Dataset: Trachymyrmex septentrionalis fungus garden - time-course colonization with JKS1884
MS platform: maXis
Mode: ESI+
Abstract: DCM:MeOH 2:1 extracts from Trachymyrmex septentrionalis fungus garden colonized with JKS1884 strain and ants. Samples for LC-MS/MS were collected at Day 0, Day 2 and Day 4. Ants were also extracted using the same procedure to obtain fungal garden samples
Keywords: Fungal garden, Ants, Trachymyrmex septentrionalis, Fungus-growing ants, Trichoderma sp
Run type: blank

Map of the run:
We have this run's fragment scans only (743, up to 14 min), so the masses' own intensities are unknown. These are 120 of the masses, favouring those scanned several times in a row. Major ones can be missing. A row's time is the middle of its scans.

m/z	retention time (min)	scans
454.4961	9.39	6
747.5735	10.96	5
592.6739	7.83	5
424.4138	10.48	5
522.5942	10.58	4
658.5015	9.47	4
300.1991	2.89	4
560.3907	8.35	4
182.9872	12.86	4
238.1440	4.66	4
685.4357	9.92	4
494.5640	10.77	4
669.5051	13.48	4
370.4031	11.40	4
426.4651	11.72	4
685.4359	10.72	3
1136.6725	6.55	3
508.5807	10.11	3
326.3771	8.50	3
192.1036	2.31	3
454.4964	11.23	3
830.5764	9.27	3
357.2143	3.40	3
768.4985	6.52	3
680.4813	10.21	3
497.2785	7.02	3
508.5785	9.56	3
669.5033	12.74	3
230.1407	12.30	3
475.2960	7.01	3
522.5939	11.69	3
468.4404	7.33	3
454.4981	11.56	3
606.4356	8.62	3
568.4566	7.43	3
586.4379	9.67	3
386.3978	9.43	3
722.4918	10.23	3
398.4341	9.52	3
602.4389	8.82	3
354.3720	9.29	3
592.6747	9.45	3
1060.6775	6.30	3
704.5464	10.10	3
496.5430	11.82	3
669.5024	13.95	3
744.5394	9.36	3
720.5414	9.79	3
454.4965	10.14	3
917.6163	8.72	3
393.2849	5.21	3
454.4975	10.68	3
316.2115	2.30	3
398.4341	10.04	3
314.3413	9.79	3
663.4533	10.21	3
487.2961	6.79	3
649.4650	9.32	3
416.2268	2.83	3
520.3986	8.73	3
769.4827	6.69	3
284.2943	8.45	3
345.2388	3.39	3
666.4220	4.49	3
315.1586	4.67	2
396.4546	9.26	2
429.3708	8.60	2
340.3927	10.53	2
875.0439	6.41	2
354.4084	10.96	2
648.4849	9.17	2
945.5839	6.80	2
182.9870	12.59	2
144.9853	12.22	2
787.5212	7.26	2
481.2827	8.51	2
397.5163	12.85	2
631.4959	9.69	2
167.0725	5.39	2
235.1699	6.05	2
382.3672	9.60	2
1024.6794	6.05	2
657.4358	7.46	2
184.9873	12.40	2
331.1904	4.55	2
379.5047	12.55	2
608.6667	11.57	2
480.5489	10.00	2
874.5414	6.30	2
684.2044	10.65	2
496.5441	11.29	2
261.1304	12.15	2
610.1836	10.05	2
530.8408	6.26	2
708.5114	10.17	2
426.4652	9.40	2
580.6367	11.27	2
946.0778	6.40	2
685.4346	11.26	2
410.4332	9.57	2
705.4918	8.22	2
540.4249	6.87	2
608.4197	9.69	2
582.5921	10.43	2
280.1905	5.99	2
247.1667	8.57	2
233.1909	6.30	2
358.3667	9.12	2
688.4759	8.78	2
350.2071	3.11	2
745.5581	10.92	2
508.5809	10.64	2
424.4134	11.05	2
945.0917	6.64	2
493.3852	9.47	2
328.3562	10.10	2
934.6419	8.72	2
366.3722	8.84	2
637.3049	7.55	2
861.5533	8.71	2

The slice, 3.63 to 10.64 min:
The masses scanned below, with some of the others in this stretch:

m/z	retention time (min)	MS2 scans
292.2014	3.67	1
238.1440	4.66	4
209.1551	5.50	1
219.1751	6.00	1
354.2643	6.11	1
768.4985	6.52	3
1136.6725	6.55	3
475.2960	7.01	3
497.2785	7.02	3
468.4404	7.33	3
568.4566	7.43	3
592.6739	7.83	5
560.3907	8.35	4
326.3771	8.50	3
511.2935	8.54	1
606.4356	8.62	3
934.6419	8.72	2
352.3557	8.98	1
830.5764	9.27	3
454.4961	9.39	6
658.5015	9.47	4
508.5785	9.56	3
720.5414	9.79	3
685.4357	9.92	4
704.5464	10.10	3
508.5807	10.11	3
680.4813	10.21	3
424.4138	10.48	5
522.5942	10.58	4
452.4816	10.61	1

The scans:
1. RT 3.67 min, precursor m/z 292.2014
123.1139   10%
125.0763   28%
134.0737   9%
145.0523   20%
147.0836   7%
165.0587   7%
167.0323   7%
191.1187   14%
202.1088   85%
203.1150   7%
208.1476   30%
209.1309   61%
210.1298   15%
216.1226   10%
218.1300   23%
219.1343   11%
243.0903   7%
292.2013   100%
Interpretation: Likely formula C16H25N3O2 ([M+H]+, ion C16H26N3O2+). Estimated probability 0.91. Likely class: Organonitrogen compounds. A better scan would help confirm this.
Peak formulas, by exact mass: m/z 292.2013 precursor; m/z 218.1300 C12H16N3O+ loss of C4H10O; m/z 210.1298 C15H16N+; m/z 209.1309 C11H17N2O2+ loss of C5H9N; m/z 208.1476 C13H20O2+•; m/z 191.1187 C11H15N2O+; m/z 145.0523 C9H7NO+•; m/z 134.0737 C9H10O+•
Chance of each structure for C16H25N3O2 [M+H]+: Cc1cc(NC(=O)C(C)(C)C)ncc1NC(=O)C(C)(C)C, p=0.15; Cc1cnc(NC(=O)C(C)(C)C)cc1NC(=O)C(C)(C)C (in silico), p=0.03; something else, p=0.82

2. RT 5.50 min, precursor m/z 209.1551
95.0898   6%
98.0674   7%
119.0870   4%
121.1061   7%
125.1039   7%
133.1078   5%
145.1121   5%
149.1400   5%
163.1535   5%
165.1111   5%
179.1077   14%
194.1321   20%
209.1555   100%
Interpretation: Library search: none. No confident formula. By mass alone: 119.0870 C9H11+.

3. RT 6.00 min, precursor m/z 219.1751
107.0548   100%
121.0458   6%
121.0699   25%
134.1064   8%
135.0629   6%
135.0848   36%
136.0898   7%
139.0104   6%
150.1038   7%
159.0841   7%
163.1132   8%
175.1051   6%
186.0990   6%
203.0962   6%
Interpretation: Ion formula probably C15H23O+. Possibly formed in the source. Much of the strong signal is not assigned to this ion.

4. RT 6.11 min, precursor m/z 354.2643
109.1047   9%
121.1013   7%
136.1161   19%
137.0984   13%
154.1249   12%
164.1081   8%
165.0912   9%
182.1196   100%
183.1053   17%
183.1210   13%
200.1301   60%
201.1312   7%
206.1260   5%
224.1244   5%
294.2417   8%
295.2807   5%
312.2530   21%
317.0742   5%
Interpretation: Ion formula C20H36NO4+; adduct and structure open. A better scan would help confirm this. Estimated probability 0.91.
Peak formulas, by exact mass: m/z 312.2530 C18H34NO3+ loss of C2H2O; m/z 200.1301 C10H18NO3+; m/z 183.1053 C13H13N+•; m/z 182.1196 C10H16NO2+; m/z 165.0912 C10H13O2+; m/z 164.1081 C10H14NO+; m/z 121.1013 C9H13+

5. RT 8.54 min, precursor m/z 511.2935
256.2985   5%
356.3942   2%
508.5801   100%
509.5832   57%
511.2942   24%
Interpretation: Ion formula C29H45NaO4P+; adduct and structure open. Another ion of the same compound would help confirm this. Much of the strong signal is not assigned to this ion.

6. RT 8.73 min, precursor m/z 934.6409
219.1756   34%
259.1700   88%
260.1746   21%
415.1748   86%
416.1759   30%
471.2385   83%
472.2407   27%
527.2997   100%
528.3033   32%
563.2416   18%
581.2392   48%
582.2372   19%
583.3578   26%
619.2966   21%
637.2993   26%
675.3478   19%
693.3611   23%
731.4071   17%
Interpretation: Ion formula probably C56H88NO10+. Another ion of the same compound would help confirm this. Estimated probability 0.72.
Peak formulas, by exact mass: m/z 582.2372 C31H36NO10+; m/z 581.2392 C32H37O10+; m/z 527.2997 C31H43O7+; m/z 471.2385 C27H35O7+; m/z 415.1748 C23H27O7+; m/z 259.1700 C17H23O2+; m/z 219.1756 C15H23O+

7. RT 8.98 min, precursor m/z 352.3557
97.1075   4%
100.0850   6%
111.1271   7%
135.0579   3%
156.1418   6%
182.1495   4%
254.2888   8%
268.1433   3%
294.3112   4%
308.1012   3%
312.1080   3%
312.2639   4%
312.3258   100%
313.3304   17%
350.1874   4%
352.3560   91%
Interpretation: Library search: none. Ranked ion formulas (unconfirmed): C23H46NO+ 0.13.

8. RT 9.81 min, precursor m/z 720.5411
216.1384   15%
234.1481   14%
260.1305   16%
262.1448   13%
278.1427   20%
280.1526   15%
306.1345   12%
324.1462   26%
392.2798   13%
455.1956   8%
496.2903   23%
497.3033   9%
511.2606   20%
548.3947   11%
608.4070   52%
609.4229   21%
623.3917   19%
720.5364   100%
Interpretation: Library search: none. Ranked ion formulas (unconfirmed): C42H74NO8+ 0.21.

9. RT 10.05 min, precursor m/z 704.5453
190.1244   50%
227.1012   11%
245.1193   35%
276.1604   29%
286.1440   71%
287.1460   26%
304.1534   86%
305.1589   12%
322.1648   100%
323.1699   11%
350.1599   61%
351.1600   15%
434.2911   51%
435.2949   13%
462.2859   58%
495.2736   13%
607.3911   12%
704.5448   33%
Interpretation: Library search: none. Ranked ion formulas (unconfirmed): C42H74NO7+ 0.64. If right, neutral C42H73NO7, [M+H]+. Under C42H74NO7+: fragments: 462.2859 C26H40NO6+, 434.2911 C25H40NO5+, 351.1600 C22H23O4+, 350.1599 C18H24NO6+, 322.1648 C17H24NO5+, 286.1440 C17H20NO3+, 276.1604 C16H22NO3+, 245.1193 C15H17O3+, 190.1244 C12H16NO+.

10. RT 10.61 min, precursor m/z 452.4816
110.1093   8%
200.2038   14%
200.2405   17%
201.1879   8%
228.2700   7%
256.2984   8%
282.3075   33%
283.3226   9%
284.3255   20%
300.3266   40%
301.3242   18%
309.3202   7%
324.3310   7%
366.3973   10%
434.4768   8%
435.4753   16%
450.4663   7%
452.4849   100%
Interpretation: Ion formula probably C30H62NO+.

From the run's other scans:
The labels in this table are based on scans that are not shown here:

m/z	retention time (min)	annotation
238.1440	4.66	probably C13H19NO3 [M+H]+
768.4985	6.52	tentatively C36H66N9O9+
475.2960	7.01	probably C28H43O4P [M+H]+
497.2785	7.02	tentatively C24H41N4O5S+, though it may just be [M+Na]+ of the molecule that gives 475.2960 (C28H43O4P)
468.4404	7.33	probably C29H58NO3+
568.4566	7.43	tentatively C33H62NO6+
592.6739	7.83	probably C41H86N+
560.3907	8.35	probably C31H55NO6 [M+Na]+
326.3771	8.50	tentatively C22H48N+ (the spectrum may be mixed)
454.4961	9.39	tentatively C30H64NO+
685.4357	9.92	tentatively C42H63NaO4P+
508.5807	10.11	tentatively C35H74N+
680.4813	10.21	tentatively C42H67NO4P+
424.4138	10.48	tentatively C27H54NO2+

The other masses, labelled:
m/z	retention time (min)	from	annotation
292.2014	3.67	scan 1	probably C16H25N3O2 [M+H]+
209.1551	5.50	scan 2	not assigned
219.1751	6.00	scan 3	tentatively C15H23O+ (the spectrum may be mixed)
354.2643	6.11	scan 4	probably C20H36NO4+
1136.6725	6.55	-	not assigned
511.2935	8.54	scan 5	probably C29H45NaO4P+ (the spectrum may be mixed)
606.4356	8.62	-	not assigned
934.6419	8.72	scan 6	tentatively C56H88NO10+
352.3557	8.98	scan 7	not assigned
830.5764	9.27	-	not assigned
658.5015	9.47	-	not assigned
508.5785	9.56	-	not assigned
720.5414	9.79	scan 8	not assigned
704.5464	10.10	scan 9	not assigned
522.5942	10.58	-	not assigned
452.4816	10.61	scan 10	tentatively C30H62NO+